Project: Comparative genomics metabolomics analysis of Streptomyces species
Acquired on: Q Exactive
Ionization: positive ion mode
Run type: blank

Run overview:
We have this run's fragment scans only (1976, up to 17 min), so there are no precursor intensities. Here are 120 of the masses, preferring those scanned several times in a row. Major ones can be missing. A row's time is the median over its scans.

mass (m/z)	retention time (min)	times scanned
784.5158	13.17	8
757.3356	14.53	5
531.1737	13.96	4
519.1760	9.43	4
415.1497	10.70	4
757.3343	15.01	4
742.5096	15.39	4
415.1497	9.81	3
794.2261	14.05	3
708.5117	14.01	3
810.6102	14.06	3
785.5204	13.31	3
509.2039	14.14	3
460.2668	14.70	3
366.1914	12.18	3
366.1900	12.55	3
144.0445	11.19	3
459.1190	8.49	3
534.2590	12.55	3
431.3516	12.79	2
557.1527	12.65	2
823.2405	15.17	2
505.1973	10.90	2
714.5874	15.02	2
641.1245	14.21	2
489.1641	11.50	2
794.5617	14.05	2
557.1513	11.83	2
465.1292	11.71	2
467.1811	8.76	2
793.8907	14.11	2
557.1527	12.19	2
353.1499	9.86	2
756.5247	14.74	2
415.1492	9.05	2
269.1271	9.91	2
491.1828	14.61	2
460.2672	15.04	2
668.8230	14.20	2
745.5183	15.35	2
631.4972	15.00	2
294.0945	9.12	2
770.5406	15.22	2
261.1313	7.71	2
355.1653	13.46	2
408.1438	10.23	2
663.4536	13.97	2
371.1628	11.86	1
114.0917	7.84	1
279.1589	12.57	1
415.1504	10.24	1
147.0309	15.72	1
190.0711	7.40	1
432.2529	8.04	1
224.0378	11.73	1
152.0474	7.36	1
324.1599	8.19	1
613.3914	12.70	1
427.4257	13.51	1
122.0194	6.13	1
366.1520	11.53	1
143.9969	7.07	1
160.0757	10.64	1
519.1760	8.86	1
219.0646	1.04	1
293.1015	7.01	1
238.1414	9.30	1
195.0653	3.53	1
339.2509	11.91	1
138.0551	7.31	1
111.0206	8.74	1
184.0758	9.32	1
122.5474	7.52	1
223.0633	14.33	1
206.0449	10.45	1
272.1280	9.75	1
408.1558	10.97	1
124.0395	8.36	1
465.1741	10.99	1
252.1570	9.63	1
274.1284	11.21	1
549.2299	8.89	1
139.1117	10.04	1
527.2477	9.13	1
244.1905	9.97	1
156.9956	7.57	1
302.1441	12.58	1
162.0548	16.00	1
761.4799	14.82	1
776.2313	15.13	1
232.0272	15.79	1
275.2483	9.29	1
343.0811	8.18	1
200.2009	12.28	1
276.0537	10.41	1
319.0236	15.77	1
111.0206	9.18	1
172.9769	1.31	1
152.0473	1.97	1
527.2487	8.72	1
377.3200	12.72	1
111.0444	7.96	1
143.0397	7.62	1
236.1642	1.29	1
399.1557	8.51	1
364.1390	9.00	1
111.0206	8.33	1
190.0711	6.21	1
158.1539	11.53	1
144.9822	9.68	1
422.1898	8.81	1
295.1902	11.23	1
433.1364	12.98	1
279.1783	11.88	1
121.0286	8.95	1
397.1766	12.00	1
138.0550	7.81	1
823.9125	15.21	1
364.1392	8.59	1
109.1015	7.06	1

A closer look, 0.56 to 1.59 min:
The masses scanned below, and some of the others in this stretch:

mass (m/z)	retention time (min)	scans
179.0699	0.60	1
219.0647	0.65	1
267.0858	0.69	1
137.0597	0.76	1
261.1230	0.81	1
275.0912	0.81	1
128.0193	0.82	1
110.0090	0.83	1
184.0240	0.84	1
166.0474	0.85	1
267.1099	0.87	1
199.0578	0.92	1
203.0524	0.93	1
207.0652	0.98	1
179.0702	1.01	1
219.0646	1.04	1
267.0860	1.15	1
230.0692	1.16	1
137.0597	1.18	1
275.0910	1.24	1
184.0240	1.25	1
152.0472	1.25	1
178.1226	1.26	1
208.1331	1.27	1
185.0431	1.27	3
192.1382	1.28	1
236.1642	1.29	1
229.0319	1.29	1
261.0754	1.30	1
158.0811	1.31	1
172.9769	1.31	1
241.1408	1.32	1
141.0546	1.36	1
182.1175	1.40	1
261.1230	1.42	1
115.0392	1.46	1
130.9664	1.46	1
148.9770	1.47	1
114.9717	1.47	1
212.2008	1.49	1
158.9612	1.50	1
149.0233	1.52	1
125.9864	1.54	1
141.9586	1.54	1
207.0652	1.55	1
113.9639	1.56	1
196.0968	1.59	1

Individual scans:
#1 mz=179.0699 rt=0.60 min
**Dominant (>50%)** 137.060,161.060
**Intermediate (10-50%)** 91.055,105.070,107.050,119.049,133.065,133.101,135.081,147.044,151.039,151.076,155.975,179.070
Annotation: The ion is C10H11O3+.
Peaks: 91.055 = C7H7+ | 105.070 = C8H9+ | 107.050 = C7H7O+ | 119.049 = C8H7O+ | 133.065 = C9H9O+ | 135.081 = C9H11O+ | 137.060 = C8H9O2+ | 147.044 = C9H7O2+ | 151.039 = C8H7O3+ | 151.076 = C9H11O2+ | 161.060 = C10H9O2+ | 179.070 = C10H11O3+ (precursor)

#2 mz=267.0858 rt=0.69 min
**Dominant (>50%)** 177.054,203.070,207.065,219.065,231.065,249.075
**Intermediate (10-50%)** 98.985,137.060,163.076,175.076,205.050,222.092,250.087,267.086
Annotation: Likely formula C13H14O6 ([M+H]+, ion C13H15O6+).
Peaks: 137.060 = C8H9O2+ | 163.076 = C10H11O2+ | 175.076 = C11H11O2+ | 177.054 = C10H9O3+ | 203.070 = C12H11O3+ | 205.050 = C11H9O4+ | 207.065 = C11H11O4+ | 219.065 = C12H11O4+ | 231.065 = C13H11O4+ | 249.075 = C13H13O5+ | 267.086 = C13H15O6+ (precursor)

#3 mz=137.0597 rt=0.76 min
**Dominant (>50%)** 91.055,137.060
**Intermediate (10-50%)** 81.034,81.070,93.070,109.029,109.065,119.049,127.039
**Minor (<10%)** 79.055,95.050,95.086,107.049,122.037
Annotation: The ion is C8H9O2+.
Peaks: 79.055 = C6H7+ | 81.034 = C5H5O+ | 81.070 = C6H9+ | 91.055 = C7H7+ | 93.070 = C7H9+ | 95.050 = C6H7O+ | 107.049 = C7H7O+ | 109.029 = C6H5O2+ | 109.065 = C7H9O+ | 119.049 = C8H7O+ | 137.060 = C8H9O2+ (precursor)

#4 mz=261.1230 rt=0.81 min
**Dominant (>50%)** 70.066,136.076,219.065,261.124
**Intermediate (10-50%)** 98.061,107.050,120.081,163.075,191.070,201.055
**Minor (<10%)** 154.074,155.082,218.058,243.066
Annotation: The ion is C14H17N2O3+. Class: Carboxylic acids and derivatives.
Peaks: 70.066 = C4H8N+ | 98.061 = C5H8NO+ | 107.050 = C7H7O+ | 120.081 = C8H10N+ | 136.076 = C8H10NO+ | 155.082 = C7H11N2O2+ | 163.075 = C10H11O2+ | 191.070 = C11H11O3+ | 201.055 = C12H9O3+ | 261.124 = C14H17N2O3+ (precursor)

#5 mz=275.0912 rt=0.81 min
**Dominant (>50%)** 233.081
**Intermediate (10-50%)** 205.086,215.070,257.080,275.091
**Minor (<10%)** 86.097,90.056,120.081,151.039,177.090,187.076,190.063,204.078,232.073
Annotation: The ion is C15H15O5+.
Peaks: 187.076 = C12H11O2+ | 205.086 = C12H13O3+ | 215.070 = C13H11O3+ | 233.081 = C13H13O4+ | 275.091 = C15H15O5+ (precursor)

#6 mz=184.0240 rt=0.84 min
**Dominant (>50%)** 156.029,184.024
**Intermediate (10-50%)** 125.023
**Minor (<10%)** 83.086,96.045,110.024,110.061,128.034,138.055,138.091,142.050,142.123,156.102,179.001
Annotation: Likely formula C7H5NO5 ([M+H]+, ion C7H6NO5+).
Chance of each structure for C7H5NO5 [M+H]+: Chelidamic acid, O=C(O)c1cc(=O)cc(C(=O)O)[nH]1: 0.12 | 6-formyloxy-4-oxo-1H-pyridine-2-carboxylic acid, O=COc1cc(=O)cc(C(=O)O)[nH]1: 0.04 | Enaminomycin A, NC1=C(C(=O)O)C(=O)C2OC2C1=O: 0.04 | none of these: 0.80
Peaks: 110.024 = C5H4NO2+ | 125.023 = C6H5O3+ | 128.034 = C5H6NO3+ | 156.029 = C6H6NO4+ | 184.024 = C7H6NO5+ (precursor)

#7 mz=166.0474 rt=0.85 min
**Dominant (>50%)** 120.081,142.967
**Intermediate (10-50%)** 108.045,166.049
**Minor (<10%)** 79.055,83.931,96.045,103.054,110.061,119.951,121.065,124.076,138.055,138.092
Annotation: Ion formula probably C8H8NO3+. Much of the strong signal is not assigned to this ion.

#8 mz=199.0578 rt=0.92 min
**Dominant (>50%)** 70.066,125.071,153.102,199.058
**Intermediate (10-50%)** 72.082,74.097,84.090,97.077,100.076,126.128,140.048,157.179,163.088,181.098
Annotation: Small ions: 125.071 C6H9N2O+.

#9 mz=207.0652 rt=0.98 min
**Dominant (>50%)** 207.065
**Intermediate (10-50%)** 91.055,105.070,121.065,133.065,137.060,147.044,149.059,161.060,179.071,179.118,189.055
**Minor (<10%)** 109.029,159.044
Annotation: The ion is C11H11O4+.
Peaks: 91.055 = C7H7+ | 105.070 = C8H9+ | 109.029 = C6H5O2+ | 121.065 = C8H9O+ | 133.065 = C9H9O+ | 137.060 = C8H9O2+ | 147.044 = C9H7O2+ | 149.059 = C9H9O2+ | 159.044 = C10H7O2+ | 161.060 = C10H9O2+ | 179.071 = C10H11O3+ | 189.055 = C11H9O3+ | 207.065 = C11H11O4+ (precursor)

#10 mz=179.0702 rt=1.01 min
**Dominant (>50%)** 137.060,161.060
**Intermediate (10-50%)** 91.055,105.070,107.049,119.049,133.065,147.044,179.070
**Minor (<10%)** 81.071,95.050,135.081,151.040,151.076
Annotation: The ion is C10H11O3+.
Peaks: 81.071 = C6H9+ | 91.055 = C7H7+ | 95.050 = C6H7O+ | 105.070 = C8H9+ | 107.049 = C7H7O+ | 119.049 = C8H7O+ | 133.065 = C9H9O+ | 135.081 = C9H11O+ | 137.060 = C8H9O2+ | 147.044 = C9H7O2+ | 151.040 = C8H7O3+ | 151.076 = C9H11O2+ | 161.060 = C10H9O2+ | 179.070 = C10H11O3+ (precursor)

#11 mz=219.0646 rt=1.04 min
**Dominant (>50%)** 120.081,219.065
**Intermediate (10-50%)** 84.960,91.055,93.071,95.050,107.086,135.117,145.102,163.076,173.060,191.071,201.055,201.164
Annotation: Losses from the precursor: H2O to 201.055, CO to 191.071, CH2O2 to 173.060. Small ions: 107.086 C8H11+, 95.050 C6H7O+, 93.071 C7H9+, 91.055 C7H7+. Possible markers: 91.055 (benzyl or tropylium).

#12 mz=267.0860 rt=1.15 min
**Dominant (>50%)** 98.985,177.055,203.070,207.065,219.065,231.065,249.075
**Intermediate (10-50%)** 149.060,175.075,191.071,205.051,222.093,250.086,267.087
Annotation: The ion is C13H15O6+.
Peaks: 149.060 = C9H9O2+ | 175.075 = C11H11O2+ | 177.055 = C10H9O3+ | 191.071 = C11H11O3+ | 203.070 = C12H11O3+ | 205.051 = C11H9O4+ | 207.065 = C11H11O4+ | 219.065 = C12H11O4+ | 231.065 = C13H11O4+ | 249.075 = C13H13O5+ | 267.087 = C13H15O6+ (precursor)

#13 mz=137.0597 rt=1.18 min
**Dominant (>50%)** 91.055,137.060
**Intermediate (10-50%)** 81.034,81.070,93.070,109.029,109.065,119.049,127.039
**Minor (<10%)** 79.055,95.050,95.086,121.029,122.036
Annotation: The ion is C8H9O2+.
Peaks: 79.055 = C6H7+ | 81.034 = C5H5O+ | 81.070 = C6H9+ | 91.055 = C7H7+ | 93.070 = C7H9+ | 95.050 = C6H7O+ | 109.029 = C6H5O2+ | 109.065 = C7H9O+ | 119.049 = C8H7O+ | 121.029 = C7H5O2+ | 122.036 = C7H6O2+• | 137.060 = C8H9O2+ (precursor)

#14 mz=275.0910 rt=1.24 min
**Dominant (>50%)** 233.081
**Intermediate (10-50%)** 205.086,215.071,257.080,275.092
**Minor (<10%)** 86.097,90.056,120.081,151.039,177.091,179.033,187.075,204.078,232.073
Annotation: The ion is C15H15O5+.
Peaks: 151.039 = C8H7O3+ | 177.091 = C11H13O2+ | 187.075 = C12H11O2+ | 205.086 = C12H13O3+ | 215.071 = C13H11O3+ | 233.081 = C13H13O4+ | 275.092 = C15H15O5+ (precursor)

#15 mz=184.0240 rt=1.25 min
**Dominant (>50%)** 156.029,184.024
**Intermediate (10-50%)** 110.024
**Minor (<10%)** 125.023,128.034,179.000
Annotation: The ion is C7H6NO5+.
Peaks: 110.024 = C5H4NO2+ | 128.034 = C5H6NO3+ | 156.029 = C6H6NO4+ | 184.024 = C7H6NO5+ (precursor)

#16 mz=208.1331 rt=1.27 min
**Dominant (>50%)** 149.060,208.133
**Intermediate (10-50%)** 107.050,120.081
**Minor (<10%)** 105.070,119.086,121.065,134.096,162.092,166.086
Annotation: The ion is C12H18NO2+.
Chance of each structure: C[N+](C)(C)Cc1ccc(CC(=O)O)cc1 as [M]+ (in silico): 0.10 | Phenylalanine betaine, C[N+](C)(C)C(Cc1ccccc1)C(=O)[O-] as [M]+: 0.05 | none of these: 0.85
Peaks: 105.070 = C8H9+ | 107.050 = C7H7O+ | 120.081 = C8H10N+ | 149.060 = C9H9O2+ | 208.133 = C12H18NO2+ (precursor)

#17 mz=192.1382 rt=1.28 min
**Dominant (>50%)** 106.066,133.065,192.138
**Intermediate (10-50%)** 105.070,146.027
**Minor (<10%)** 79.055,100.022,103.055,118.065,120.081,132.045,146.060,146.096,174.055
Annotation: Likely formula C12H17NO ([M+H]+, ion C12H18NO+).
Peaks: 79.055 = C6H7+ | 105.070 = C8H9+ | 106.066 = C7H8N+ | 118.065 = C8H8N+ | 120.081 = C8H10N+ | 133.065 = C9H9O+ | 146.096 = C10H12N+ | 192.138 = C12H18NO+ (precursor)

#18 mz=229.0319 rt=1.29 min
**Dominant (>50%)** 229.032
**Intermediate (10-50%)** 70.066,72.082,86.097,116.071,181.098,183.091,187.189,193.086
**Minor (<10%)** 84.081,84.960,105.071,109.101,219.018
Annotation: No confident match or formula.

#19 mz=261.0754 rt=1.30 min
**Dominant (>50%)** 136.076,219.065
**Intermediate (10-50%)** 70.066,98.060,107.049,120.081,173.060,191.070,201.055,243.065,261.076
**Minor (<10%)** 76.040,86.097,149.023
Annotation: Losses from the precursor: H2O to 243.065, C2H2O to 219.065, C2H4O2 to 201.055. Small ions: 107.049 C7H7O+, 98.060 C5H8NO+, 86.097 C5H12N+, 76.040 C2H6NO2+, 70.066 C4H8N+. Possible markers: 70.066 (proline immonium).

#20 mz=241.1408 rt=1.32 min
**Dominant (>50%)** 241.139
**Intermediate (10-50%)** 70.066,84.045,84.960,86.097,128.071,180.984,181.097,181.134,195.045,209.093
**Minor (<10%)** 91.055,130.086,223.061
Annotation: Unknown.

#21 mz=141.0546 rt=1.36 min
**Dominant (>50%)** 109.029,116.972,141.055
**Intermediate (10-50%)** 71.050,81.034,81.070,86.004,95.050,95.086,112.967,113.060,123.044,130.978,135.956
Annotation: Likely formula C7H8O3 ([M+H]+, ion C7H9O3+).
Peaks: 71.050 = C4H7O+ | 81.034 = C5H5O+ | 95.050 = C6H7O+ | 109.029 = C6H5O2+ | 113.060 = C6H9O2+ | 123.044 = C7H7O2+ | 141.055 = C7H9O3+ (precursor)

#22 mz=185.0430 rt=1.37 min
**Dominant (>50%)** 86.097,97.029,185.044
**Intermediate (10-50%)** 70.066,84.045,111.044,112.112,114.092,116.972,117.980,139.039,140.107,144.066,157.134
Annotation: Losses from the precursor: CH2O2 to 139.039. Small ions: 139.039 C7H7O3+, 111.044 C6H7O2+, 97.029 C5H5O2+.

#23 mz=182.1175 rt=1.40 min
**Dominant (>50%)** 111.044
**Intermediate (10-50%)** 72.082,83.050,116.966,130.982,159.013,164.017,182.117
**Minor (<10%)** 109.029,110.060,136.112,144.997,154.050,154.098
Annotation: The ion is C10H16NO2+. This ion alone may not settle the call.
Peaks: 72.082 = C4H10N+ | 83.050 = C5H7O+ | 111.044 = C6H7O2+ | 136.112 = C9H14N+ | 182.117 = C10H16NO2+ (precursor)

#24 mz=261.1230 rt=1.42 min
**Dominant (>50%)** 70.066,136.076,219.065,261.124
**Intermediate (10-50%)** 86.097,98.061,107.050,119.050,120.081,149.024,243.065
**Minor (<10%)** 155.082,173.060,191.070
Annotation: The ion is C14H17N2O3+. Class: Carboxylic acids and derivatives.
Peaks: 70.066 = C4H8N+ | 86.097 = C5H12N+ | 98.061 = C5H8NO+ | 107.050 = C7H7O+ | 119.050 = C8H7O+ | 120.081 = C8H10N+ | 136.076 = C8H10NO+ | 149.024 = C8H5O3+ | 155.082 = C7H11N2O2+ | 173.060 = C11H9O2+ | 191.070 = C11H11O3+ | 261.124 = C14H17N2O3+ (precursor)

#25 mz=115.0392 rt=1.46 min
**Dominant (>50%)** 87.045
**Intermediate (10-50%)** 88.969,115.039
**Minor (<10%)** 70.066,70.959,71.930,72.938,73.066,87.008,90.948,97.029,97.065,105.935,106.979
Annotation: Likely formula C5H6O3 ([M+H]+, ion C5H7O3+). A better scan would help confirm this.
Chance of each structure for C5H6O3 [M+H]+: 4-hydroxy-2,3-dihydropyran-6-one, O=C1C=C(O)CCO1: 0.08 | 2,3-dihydro-1,4-dioxepin-5-one, O=C1C=COCCO1: 0.04 | CC1=C(O)C(=O)CO1: 0.04 | none of these: 0.84
Peaks: 87.008 = C3H3O3+ | 87.045 = C4H7O2+ | 115.039 = C5H7O3+ (precursor)

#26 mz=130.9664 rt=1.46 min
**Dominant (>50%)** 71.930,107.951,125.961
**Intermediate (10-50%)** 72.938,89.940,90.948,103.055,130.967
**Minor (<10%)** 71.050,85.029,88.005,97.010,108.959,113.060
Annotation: Reads as inorganic or metal-containing ion.

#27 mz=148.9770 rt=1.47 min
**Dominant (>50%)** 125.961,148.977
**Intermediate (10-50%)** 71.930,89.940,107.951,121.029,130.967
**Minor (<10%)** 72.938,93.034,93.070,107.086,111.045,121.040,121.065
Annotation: Probably not a sample metabolite as such: iron adduct ion, FeC2H7NO3+.

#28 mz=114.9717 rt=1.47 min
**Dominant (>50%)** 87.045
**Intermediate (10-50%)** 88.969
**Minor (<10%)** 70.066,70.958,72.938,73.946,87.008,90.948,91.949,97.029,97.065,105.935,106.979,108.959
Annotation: Reads as inorganic or metal-containing ion.

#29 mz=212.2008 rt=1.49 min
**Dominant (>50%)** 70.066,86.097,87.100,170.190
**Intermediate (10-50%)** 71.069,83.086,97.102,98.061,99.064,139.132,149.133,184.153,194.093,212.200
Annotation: Likely formula C13H25NO ([M+H]+, ion C13H26NO+).
Chance of each structure for C13H25NO [M+H]+: N-undec-10-enylacetamide, C=CCCCCCCCCCNC(C)=O: 0.30 | none of these: 0.70
Peaks: 70.066 = C4H8N+ | 83.086 = C6H11+ | 86.097 = C5H12N+ | 97.102 = C7H13+ | 98.061 = C5H8NO+ | 149.133 = C11H17+ | 170.190 = C11H24N+ | 212.200 = C13H26NO+ (precursor)

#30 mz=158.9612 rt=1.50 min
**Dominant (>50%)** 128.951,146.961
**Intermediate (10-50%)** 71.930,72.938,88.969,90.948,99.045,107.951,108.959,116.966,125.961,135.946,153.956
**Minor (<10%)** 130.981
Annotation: Reads as inorganic or metal-containing ion.

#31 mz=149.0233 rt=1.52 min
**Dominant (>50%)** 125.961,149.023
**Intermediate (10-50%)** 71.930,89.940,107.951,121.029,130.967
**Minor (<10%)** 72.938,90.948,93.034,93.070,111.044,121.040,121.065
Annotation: Reads as inorganic or metal-containing ion.

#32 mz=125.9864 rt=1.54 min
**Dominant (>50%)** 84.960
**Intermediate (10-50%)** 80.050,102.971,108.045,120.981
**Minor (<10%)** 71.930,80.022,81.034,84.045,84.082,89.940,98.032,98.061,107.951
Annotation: Probably not a sample metabolite as such: calcium adduct ion, CaC3H4NO2+.

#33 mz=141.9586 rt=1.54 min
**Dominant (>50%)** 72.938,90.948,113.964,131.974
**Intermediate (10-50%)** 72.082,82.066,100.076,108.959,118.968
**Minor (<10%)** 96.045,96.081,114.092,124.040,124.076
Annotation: Reads as inorganic or metal-containing ion.

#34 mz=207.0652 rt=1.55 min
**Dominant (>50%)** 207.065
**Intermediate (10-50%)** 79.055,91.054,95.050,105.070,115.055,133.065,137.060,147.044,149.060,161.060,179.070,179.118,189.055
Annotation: The ion is C11H11O4+.
Peaks: 79.055 = C6H7+ | 91.054 = C7H7+ | 95.050 = C6H7O+ | 105.070 = C8H9+ | 115.055 = C9H7+ | 133.065 = C9H9O+ | 137.060 = C8H9O2+ | 147.044 = C9H7O2+ | 149.060 = C9H9O2+ | 161.060 = C10H9O2+ | 179.070 = C10H11O3+ | 189.055 = C11H9O3+ | 207.065 = C11H11O4+ (precursor)

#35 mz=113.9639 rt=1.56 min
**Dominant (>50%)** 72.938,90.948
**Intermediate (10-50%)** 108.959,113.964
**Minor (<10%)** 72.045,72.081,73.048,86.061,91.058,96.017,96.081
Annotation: Probably not a sample metabolite as such: iron adduct ion, FeC2H4NO+.

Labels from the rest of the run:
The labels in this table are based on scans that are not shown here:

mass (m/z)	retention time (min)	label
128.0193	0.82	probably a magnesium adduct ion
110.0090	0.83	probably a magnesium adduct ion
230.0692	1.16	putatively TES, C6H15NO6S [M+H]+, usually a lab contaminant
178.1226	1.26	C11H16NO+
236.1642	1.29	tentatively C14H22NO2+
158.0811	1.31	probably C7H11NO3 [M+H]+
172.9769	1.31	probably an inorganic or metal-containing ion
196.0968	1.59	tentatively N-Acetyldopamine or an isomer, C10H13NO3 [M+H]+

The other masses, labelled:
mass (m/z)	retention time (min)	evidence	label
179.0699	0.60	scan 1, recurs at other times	C10H11O3+ (perhaps background, or a peak's tail)
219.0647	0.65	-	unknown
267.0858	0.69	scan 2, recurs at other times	probably C13H14O6 [M+H]+ (perhaps background, or a peak's tail)
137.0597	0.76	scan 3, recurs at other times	C8H9O2+ (perhaps background, or a peak's tail)
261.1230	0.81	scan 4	C14H17N2O3+
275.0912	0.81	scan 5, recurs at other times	C15H15O5+ (perhaps background, or a peak's tail)
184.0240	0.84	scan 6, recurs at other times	probably C7H5NO5 [M+H]+ (perhaps background, or a peak's tail)
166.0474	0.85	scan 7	tentatively C8H8NO3+ (the spectrum may be mixed)
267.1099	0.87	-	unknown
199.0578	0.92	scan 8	unknown
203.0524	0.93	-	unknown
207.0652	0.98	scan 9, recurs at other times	C11H11O4+ (perhaps background, or a peak's tail)
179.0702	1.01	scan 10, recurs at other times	C10H11O3+ (perhaps background, or a peak's tail)
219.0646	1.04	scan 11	unknown
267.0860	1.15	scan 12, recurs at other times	C13H15O6+ (perhaps background, or a peak's tail)
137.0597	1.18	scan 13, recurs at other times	C8H9O2+ (perhaps background, or a peak's tail)
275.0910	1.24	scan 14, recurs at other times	C15H15O5+ (perhaps background, or a peak's tail)
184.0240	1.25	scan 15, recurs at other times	C7H6NO5+ (perhaps background, or a peak's tail)
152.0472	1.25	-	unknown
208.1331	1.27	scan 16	C12H18NO2+
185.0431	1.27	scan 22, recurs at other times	unknown (perhaps background, or a peak's tail)
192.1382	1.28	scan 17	probably C12H17NO [M+H]+
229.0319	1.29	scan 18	unknown
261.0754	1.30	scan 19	unknown
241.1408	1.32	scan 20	unknown
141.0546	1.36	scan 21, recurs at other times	probably C7H8O3 [M+H]+ (perhaps background, or a peak's tail)
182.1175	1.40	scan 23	probably C10H16NO2+
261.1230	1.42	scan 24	C14H17N2O3+
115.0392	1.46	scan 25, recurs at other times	probably C5H6O3 [M+H]+ (perhaps background, or a peak's tail)
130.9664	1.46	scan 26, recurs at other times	probably an inorganic or metal-containing ion (perhaps background, or a peak's tail)
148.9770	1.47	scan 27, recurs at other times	probably an iron adduct ion (perhaps background, or a peak's tail)
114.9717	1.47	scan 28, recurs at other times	probably an inorganic or metal-containing ion (perhaps background, or a peak's tail)
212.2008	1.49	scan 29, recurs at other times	probably C13H25NO [M+H]+ (perhaps background, or a peak's tail)
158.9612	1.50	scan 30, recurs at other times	probably an inorganic or metal-containing ion (perhaps background, or a peak's tail)
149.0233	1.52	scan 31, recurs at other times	probably an inorganic or metal-containing ion (perhaps background, or a peak's tail)
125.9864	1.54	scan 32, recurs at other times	probably a calcium adduct ion (perhaps background, or a peak's tail)
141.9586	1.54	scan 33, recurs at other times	probably an inorganic or metal-containing ion (perhaps background, or a peak's tail)
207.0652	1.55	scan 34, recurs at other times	C11H11O4+ (perhaps background, or a peak's tail)
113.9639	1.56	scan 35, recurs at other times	probably an iron adduct ion (perhaps background, or a peak's tail)